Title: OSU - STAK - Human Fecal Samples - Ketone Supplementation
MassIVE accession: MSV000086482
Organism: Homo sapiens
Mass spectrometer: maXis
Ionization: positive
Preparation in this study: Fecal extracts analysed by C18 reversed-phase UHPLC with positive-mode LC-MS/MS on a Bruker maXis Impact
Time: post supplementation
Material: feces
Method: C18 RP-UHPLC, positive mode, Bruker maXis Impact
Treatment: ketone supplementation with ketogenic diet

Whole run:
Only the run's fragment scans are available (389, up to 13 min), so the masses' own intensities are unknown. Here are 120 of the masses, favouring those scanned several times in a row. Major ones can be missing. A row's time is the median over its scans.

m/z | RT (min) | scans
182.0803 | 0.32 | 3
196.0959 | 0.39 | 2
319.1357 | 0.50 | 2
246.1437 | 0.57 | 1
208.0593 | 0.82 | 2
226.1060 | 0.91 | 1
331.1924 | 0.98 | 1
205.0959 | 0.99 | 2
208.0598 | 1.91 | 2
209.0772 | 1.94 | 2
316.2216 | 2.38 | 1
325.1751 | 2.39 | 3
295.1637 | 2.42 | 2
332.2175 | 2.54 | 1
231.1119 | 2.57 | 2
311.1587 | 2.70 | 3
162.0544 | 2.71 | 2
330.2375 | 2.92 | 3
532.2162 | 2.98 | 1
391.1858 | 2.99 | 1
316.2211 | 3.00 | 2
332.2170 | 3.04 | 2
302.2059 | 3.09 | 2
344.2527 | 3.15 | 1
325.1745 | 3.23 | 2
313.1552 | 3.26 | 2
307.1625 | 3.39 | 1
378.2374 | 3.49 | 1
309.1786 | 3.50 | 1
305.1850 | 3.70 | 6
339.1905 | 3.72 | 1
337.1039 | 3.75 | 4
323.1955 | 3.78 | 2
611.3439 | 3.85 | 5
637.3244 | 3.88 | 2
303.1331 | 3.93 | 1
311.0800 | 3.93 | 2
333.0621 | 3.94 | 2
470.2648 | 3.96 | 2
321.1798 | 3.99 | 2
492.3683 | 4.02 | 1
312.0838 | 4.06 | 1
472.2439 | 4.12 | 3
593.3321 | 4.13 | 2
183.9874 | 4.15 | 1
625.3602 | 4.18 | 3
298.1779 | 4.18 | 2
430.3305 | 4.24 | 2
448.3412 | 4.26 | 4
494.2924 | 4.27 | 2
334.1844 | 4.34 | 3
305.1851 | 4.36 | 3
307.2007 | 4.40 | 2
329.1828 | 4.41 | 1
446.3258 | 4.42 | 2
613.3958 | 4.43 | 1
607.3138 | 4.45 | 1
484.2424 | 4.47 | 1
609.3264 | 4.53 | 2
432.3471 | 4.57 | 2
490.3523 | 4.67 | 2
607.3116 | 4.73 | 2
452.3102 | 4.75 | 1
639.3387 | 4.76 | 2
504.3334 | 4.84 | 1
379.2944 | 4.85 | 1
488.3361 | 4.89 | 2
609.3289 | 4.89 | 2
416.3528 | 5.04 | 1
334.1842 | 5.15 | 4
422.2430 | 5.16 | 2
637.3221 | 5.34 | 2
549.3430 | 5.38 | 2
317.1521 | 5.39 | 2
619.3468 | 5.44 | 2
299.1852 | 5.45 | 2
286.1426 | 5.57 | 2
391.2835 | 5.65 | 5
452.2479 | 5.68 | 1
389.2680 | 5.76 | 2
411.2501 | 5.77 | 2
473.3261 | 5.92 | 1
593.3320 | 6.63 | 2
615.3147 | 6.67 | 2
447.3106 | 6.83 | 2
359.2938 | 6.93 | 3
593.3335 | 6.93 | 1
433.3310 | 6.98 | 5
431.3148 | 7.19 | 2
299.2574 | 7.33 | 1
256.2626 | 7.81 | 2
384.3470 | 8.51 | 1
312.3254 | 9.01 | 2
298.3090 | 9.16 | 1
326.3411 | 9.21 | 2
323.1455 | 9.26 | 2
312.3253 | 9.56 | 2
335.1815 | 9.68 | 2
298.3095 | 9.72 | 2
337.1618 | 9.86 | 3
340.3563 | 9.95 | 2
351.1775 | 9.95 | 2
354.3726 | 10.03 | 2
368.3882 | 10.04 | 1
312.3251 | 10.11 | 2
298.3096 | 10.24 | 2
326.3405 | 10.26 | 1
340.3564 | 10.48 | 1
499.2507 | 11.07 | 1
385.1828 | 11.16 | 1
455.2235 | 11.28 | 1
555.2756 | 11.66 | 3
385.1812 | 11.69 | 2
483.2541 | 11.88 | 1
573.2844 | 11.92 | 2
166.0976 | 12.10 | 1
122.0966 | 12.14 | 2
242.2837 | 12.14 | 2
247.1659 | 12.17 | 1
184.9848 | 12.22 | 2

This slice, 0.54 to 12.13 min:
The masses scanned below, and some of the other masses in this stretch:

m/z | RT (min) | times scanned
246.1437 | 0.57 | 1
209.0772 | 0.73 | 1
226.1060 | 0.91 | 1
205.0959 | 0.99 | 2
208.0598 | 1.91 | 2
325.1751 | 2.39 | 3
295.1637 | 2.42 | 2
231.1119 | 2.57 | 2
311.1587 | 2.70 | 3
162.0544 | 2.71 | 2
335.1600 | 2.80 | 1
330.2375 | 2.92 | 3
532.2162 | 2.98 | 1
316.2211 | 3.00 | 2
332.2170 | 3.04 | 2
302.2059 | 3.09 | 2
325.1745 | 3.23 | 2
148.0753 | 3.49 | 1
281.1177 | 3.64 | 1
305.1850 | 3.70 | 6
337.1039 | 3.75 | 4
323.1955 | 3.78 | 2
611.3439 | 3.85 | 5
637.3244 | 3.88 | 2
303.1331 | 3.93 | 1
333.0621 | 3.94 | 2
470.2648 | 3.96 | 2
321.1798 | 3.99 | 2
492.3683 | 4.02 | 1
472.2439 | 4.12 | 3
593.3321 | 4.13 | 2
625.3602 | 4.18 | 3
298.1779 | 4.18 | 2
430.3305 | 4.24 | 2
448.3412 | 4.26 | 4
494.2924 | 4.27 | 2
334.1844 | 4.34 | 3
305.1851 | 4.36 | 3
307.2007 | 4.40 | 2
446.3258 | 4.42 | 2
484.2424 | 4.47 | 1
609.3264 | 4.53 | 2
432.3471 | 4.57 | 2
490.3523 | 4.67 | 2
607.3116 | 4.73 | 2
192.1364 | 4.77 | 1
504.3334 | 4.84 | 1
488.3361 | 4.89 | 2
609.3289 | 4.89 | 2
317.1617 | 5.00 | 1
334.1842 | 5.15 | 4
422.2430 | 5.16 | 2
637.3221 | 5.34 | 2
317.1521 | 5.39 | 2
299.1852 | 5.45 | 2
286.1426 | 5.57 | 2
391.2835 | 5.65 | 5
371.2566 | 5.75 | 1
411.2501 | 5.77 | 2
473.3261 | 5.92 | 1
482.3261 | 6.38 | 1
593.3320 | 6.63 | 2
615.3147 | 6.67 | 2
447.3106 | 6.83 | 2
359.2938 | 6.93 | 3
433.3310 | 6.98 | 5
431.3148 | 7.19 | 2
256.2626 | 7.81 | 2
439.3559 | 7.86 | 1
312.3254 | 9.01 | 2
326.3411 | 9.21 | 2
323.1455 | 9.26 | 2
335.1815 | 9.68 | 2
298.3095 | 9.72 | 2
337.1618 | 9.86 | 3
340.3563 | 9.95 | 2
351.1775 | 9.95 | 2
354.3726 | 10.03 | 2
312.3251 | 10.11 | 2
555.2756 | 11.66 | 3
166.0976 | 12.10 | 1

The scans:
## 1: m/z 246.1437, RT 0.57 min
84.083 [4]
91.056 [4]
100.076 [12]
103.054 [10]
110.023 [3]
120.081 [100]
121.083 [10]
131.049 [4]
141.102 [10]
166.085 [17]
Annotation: Likely formula C10H19N3O4 ([M+H]+, ion C10H20N3O4+). Class: Carboxylic acids and derivatives.
Fragment ions: 100.076 = C5H10NO+; 103.054 = C8H7+; 120.081 = C8H10N+; 131.049 = C9H7O+; 141.102 = C7H13N2O+; 166.085 = C9H12NO2+
Chance of each structure for C10H19N3O4 [M+H]+: Asn-Leu, CC(C)CC(NC(=O)C(N)CC(N)=O)C(=O)O: 27%; something else: 73%

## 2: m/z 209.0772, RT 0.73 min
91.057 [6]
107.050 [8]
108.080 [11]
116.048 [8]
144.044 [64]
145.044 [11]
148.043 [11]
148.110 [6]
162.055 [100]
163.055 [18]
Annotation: By mass alone: 116.048 C8H6N+. No formula scored well. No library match.

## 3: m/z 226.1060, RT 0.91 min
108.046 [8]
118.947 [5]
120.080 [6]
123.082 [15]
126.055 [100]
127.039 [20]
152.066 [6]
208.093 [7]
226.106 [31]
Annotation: Likely formula C11H15NO4 ([M+H]+, ion C11H16NO4+).
Fragment ions: 120.080 = C8H10N+; 126.055 = C6H8NO2+; 127.039 = C6H7O3+ loss of C5H9NO; 226.106 = C11H16NO4+ (precursor)
Chance of each structure for C11H15NO4 [M+H]+: 5-(3-hydroxy-2-methyl-4-oxo-1-pyridinyl)pentanoic acid, Cc1c(O)c(=O)ccn1CCCCC(=O)O: 22%; something else: 78%

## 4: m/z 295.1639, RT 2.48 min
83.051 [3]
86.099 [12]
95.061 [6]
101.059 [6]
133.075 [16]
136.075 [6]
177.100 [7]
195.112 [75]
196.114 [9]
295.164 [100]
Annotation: Ion formula C15H23N2O4+; adduct and structure open.
Fragment ions: 95.061 = C5H7N2+; 101.059 = C5H9O2+; 133.075 = C8H9N2+; 136.075 = C8H10NO+; 195.112 = C10H15N2O2+; 295.164 = C15H23N2O4+ (precursor)

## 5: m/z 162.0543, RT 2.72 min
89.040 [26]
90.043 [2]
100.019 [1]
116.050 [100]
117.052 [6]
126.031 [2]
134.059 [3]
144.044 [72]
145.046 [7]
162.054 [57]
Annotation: Likely formula C9H7NO2 ([M+H]+, ion C9H8NO2+).
Fragment ions: 116.050 = C8H6N+ loss of CH2O2; 144.044 = C9H6NO+ loss of H2O; 162.054 = C9H8NO2+ (precursor)
Chance of each structure for C9H7NO2 [M+H]+: 2,4-Quinolinediol, Oc1cc(O)c2ccccc2n1: 17%; 2,8-Quinolinediol, O=c1ccc2cccc(O)c2[nH]1: 6%; quinoline-2,6-diol, Oc1ccc2nc(O)ccc2c1: 4%; 7-hydroxy-1H-quinolin-2-one, O=c1ccc2ccc(O)cc2[nH]1: 4%; something else: 69%

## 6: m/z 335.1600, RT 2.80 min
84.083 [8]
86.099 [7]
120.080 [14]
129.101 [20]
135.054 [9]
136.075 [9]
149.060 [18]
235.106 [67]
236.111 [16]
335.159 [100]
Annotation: Tentative composition C17H23N2O5+. Another ion of the same compound would help confirm this.
Fragment ions: 120.080 = C8H10N+; 129.101 = C6H13N2O+; 135.054 = C7H7N2O+; 136.075 = C8H10NO+; 235.106 = C12H15N2O3+; 335.159 = C17H23N2O5+ (precursor)

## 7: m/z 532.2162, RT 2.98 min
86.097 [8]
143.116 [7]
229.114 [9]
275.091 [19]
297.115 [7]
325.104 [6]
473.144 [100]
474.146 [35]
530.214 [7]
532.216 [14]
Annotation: Neutral losses: C3H9N to 473.144. By mass alone: 86.097 C5H12N+. No formula scored well. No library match.

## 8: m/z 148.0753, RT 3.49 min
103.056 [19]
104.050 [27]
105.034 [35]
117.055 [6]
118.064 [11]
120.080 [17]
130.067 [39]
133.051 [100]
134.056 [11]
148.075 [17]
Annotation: Tentative composition C9H10NO+. May be an in-source fragment.
Fragment ions: 105.034 = C7H5O+ loss of C2H5N; 118.064 = C8H8N+ loss of CH2O; 120.080 = C8H10N+ loss of CO; 133.051 = C8H7NO+•; 148.075 = C9H10NO+ (precursor)

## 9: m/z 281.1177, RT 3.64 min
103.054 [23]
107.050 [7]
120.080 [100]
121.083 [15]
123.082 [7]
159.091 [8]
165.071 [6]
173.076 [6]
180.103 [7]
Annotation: By mass alone: 159.091 C10H11N2+, 120.080 C8H10N+, 103.054 C8H7+. Possible markers: 120.080 (phenylalanine immonium). No formula scored well. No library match.

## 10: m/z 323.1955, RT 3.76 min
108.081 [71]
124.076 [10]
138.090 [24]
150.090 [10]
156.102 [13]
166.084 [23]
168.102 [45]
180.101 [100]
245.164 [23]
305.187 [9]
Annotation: Tentative composition C17H27N2O4+.
Fragment ions: 108.081 = C7H10N+; 124.076 = C7H10NO+; 138.090 = C8H12NO+; 156.102 = C8H14NO2+; 168.102 = C9H14NO2+; 180.101 = C10H14NO2+; 245.164 = C15H21N2O+ loss of C2H6O3; 305.187 = C17H25N2O3+ loss of H2O

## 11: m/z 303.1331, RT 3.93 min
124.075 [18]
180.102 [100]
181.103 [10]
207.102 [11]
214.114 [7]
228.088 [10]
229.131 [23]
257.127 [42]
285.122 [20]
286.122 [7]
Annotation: Likely formula C16H18N2O4 ([M+H]+, ion C16H19N2O4+).
Fragment ions: 124.075 = C7H10NO+; 180.102 = C10H14NO2+; 207.102 = C12H15O3+ loss of C4H4N2O; 228.088 = C13H12N2O2+•; 257.127 = C15H17N2O2+ loss of CH2O2; 285.122 = C16H17N2O3+ loss of H2O
Chance of each structure for C16H18N2O4 [M+H]+: C=CC1=C(C)C(=CC2=C(C)C(CCC(=O)O)C(=O)N2)NC1=O: 16%; something else: 84%

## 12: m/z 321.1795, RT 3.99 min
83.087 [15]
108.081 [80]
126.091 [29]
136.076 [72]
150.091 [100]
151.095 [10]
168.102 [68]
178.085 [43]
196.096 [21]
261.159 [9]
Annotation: Likely formula C17H24N2O4 ([M+H]+, ion C17H25N2O4+).
Fragment ions: 108.081 = C7H10N+; 126.091 = C7H12NO+; 136.076 = C8H10NO+; 150.091 = C9H12NO+; 168.102 = C9H14NO2+; 178.085 = C10H12NO2+; 196.096 = C10H14NO3+; 261.159 = C15H21N2O2+ loss of C2H4O2

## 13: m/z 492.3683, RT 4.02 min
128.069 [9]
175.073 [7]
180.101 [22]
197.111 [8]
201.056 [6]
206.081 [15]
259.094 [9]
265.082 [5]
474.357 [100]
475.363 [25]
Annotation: Tentative composition C29H50NO5+.
Fragment ions: 128.069 = C6H10NO2+; 180.101 = C10H14NO2+; 206.081 = C11H12NO3+; 259.094 = C15H15O4+; 474.357 = C29H48NO4+ loss of H2O

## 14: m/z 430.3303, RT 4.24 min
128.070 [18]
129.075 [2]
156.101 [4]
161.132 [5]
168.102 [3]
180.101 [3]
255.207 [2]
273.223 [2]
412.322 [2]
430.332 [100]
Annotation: Ion formula C27H44NO3+; adduct and structure open.
Fragment ions: 128.070 = C6H10NO2+; 156.101 = C8H14NO2+; 161.132 = C12H17+; 168.102 = C9H14NO2+; 180.101 = C10H14NO2+; 412.322 = C27H42NO2+ loss of H2O; 430.332 = C27H44NO3+ (precursor)

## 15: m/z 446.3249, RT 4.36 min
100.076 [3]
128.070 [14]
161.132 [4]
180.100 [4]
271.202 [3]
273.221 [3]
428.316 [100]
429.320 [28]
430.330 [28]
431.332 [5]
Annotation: Ion formula C27H44NO4+; adduct and structure open. Class: Steroids and steroid derivatives.
Fragment ions: 128.070 = C6H10NO2+; 428.316 = C27H42NO3+ loss of H2O

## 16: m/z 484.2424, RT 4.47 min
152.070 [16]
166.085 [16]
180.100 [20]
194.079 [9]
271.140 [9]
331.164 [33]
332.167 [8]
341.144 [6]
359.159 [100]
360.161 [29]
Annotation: Likely formula C26H33N3O6 ([M+H]+, ion C26H34N3O6+). Class: Tetrapyrroles and derivatives.
Fragment ions: 152.070 = C8H10NO2+; 166.085 = C9H12NO2+; 331.164 = C18H23N2O4+; 359.159 = C19H23N2O5+

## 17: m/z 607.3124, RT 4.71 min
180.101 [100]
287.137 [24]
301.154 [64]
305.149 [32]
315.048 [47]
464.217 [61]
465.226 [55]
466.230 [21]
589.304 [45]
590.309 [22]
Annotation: Likely formula C33H42N4O7 ([M+H]+, ion C33H43N4O7+). Class: Tetrapyrroles and derivatives.
Fragment ions: 180.101 = C10H14NO2+; 287.137 = C16H19N2O3+; 301.154 = C17H21N2O3+; 305.149 = C16H21N2O4+; 464.217 = C26H30N3O5+; 465.226 = C28H33O6+; 589.304 = C33H41N4O6+ loss of H2O

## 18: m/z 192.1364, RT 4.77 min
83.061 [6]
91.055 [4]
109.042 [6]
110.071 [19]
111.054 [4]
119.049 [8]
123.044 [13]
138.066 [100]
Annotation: Tentative composition C12H18NO+. Much of the strong signal is not assigned to this ion.

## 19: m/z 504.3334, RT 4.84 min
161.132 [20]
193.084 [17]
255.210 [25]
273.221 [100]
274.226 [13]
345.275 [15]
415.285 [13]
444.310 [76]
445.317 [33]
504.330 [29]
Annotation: Likely formula C29H45NO6 ([M+H]+, ion C29H46NO6+). Class: Steroids and steroid derivatives.
Fragment ions: 161.132 = C12H17+; 193.084 = C11H13O3+; 255.210 = C19H27+; 273.221 = C19H29O+; 415.285 = C26H39O4+ loss of C3H7NO2; 444.310 = C27H42NO4+ loss of C2H4O2; 445.317 = C27H43NO4+•; 504.330 = C29H46NO6+ (precursor)
Chance of each structure for C29H45NO6 [M+H]+: CC(=O)OC1CC(C(=O)O)CNC12OC1CC3C4CCC5CC(O)CCC5(C)C4CCC3(C)C1C2C (in silico): 11%; something else: 89%

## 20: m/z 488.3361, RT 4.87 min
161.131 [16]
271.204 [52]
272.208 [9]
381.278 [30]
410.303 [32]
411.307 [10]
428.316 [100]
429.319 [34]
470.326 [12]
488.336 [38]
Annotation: Likely formula C29H45NO5 ([M+H]+, ion C29H46NO5+). Class: Steroids and steroid derivatives.
Fragment ions: 161.131 = C12H17+; 271.204 = C19H27O+; 381.278 = C26H37O2+; 410.303 = C27H40NO2+ loss of C2H6O3; 428.316 = C27H42NO3+ loss of C2H4O2; 470.326 = C29H44NO4+ loss of H2O; 488.336 = C29H46NO5+ (precursor)

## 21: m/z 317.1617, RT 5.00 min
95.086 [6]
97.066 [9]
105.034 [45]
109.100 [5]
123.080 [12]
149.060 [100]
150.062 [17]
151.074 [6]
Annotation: By mass alone: 109.100 C8H13+, 95.086 C7H11+. No formula scored well. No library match.

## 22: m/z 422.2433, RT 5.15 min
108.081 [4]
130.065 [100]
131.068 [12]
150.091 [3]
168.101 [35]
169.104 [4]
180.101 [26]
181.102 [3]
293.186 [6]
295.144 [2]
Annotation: Likely formula C25H31N3O3 ([M+H]+, ion C25H32N3O3+).
Fragment ions: 108.081 = C7H10N+; 130.065 = C9H8N+; 168.101 = C9H14NO2+; 180.101 = C10H14NO2+; 293.186 = C16H25N2O3+

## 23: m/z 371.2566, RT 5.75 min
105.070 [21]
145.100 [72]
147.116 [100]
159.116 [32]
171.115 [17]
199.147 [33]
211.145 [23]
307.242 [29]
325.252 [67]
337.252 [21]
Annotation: Ion formula C24H35O3+; adduct and structure open. Class: Steroids and steroid derivatives.
Fragment ions: 105.070 = C8H9+; 145.100 = C11H13+; 147.116 = C11H15+; 159.116 = C12H15+; 199.147 = C15H19+; 307.242 = C23H31+ loss of CH2O2 + H2O; 325.252 = C23H33O+ loss of CH2O2

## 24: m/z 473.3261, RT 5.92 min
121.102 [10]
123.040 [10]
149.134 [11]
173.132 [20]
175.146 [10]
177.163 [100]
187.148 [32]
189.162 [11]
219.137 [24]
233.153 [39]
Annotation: Tentative composition C29H45O5+.
Fragment ions: 173.132 = C13H17+; 177.163 = C13H21+; 187.148 = C14H19+; 189.162 = C14H21+; 219.137 = C14H19O2+; 233.153 = C15H21O2+

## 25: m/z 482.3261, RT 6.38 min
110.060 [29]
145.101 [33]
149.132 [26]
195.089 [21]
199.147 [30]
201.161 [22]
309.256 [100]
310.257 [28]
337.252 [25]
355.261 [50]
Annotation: By mass alone: 149.132 C11H17+, 145.101 C11H13+, 110.060 C6H8NO+. No formula scored well. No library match.

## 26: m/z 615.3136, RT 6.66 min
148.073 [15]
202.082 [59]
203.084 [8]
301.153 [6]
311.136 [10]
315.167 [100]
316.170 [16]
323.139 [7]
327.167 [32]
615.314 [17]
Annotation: Likely formula C33H44N4O6 ([M+Na]+, ion C33H44N4NaO6+). Class: Tetrapyrroles and derivatives.
Fragment ions: 148.073 = C7H11NNaO+; 311.136 = C16H20N2NaO3+
Chance of each structure for C33H44N4O6 [M+Na]+: C=CC1=C(C)C(Cc2[nH]c(CC3=C(CCC(=O)O)C(C)C(=CC4NC(=O)C(C)C4CC)N3)c(CCC(=O)O)c2C)NC1=O: 14%; something else: 86%

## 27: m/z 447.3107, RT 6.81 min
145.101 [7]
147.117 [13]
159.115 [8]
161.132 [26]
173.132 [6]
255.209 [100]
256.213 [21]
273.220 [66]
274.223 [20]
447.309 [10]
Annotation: Likely formula C27H42O5 ([M+H]+, ion C27H43O5+). Class: Steroids and steroid derivatives.
Fragment ions: 145.101 = C11H13+; 147.117 = C11H15+; 161.132 = C12H17+; 173.132 = C13H17+; 255.209 = C19H27+; 273.220 = C19H29O+; 447.309 = C27H43O5+ (precursor)

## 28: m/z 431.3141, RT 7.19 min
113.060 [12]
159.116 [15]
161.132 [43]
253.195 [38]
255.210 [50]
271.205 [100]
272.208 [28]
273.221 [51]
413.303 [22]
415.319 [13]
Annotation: Likely formula C27H42O4 ([M+H]+, ion C27H43O4+). Class: Steroids and steroid derivatives.
Fragment ions: 113.060 = C6H9O2+; 159.116 = C12H15+; 161.132 = C12H17+; 253.195 = C19H25+; 255.210 = C19H27+; 271.205 = C19H27O+; 273.221 = C19H29O+; 413.303 = C27H41O3+ loss of H2O

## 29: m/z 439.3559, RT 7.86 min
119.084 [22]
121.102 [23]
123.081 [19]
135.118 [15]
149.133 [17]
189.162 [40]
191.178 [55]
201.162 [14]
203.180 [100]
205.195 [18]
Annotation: Ion formula C30H47O2+; adduct and structure open. Class: Prenol lipids.
Fragment ions: 119.084 = C9H11+; 121.102 = C9H13+; 149.133 = C11H17+; 189.162 = C14H21+; 191.178 = C14H23+; 203.180 = C15H23+; 205.195 = C15H25+

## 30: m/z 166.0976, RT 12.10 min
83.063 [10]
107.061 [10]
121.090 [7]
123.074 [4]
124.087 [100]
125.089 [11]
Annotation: Likely formula C8H11N3O ([M+H]+, ion C8H12N3O+).
Fragment ions: 107.061 = C6H7N2+ loss of C2H5NO; 124.087 = C6H10N3+ loss of C2H2O

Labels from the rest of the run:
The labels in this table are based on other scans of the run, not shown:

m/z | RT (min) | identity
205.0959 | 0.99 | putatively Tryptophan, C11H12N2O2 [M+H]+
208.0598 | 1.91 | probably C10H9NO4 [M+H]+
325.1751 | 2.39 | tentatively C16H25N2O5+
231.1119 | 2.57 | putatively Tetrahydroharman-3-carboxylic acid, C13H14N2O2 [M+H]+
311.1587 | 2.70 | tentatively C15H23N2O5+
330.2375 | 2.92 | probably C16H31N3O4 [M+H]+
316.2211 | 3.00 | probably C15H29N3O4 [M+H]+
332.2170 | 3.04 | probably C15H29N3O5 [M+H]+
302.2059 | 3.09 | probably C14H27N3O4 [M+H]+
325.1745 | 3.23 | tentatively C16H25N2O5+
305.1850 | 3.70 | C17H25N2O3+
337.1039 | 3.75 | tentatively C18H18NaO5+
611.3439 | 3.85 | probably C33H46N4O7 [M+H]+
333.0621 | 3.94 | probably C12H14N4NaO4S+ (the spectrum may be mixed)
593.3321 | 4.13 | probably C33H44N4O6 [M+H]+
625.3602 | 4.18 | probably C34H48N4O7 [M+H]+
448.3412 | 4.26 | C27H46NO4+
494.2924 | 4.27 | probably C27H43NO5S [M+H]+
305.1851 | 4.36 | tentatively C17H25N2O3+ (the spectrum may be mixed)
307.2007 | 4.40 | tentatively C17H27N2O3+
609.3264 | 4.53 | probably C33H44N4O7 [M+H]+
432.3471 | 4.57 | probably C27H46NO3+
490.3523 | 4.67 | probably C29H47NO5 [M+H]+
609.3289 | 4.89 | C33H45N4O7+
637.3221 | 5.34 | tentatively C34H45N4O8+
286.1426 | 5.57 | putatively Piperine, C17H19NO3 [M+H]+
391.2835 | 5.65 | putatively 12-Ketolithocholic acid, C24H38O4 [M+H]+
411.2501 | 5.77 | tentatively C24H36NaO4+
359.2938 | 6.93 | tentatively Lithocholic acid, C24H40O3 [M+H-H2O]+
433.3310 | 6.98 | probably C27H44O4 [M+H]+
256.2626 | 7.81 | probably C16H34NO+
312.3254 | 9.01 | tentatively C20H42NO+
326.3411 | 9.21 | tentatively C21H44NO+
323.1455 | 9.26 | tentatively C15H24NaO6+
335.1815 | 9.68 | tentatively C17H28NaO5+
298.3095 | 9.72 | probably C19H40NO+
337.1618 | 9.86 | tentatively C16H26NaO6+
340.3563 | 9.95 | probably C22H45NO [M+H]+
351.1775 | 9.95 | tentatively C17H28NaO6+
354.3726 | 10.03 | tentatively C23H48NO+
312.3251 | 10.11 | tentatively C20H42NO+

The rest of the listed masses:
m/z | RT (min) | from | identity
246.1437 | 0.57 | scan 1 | probably C10H19N3O4 [M+H]+
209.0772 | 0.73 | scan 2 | no label
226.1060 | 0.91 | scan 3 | probably C11H15NO4 [M+H]+
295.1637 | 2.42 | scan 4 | C15H23N2O4+
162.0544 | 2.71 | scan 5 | probably C9H7NO2 [M+H]+
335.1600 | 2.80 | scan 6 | tentatively C17H23N2O5+
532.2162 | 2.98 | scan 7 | no label
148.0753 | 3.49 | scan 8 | tentatively C9H10NO+
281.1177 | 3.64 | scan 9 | no label
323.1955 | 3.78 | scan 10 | tentatively C17H27N2O4+
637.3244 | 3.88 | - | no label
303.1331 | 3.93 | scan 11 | probably C16H18N2O4 [M+H]+
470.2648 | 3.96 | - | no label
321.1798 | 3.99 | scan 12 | probably C17H24N2O4 [M+H]+
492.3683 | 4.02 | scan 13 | tentatively C29H50NO5+
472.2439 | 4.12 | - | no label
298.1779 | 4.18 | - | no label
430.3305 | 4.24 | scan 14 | C27H44NO3+
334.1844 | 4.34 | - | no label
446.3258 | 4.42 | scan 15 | C27H44NO4+
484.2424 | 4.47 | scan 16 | probably C26H33N3O6 [M+H]+
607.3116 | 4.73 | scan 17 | probably C33H42N4O7 [M+H]+
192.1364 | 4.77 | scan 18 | tentatively C12H18NO+ (the spectrum may be mixed)
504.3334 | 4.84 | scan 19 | probably C29H45NO6 [M+H]+
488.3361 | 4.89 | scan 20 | probably C29H45NO5 [M+H]+
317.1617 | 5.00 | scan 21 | no label
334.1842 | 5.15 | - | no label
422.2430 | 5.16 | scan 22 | probably C25H31N3O3 [M+H]+
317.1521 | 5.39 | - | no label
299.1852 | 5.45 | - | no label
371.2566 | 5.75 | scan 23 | C24H35O3+
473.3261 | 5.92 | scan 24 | tentatively C29H45O5+
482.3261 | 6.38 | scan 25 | no label
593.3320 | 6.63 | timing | probably [M+H]+ of the molecule that gives 615.3147 (C33H44N4O6)
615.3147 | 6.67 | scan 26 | probably C33H44N4O6 [M+Na]+
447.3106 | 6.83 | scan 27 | probably C27H42O5 [M+H]+
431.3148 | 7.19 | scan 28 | probably C27H42O4 [M+H]+
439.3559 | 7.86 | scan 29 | C30H47O2+
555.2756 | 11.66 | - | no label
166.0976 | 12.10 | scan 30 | probably C8H11N3O [M+H]+

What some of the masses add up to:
- At 6.67 min, 2 masses probably come from one molecule, C33H44N4O6: 615.3147 [M+Na]+ and 593.3320 [M+H]+.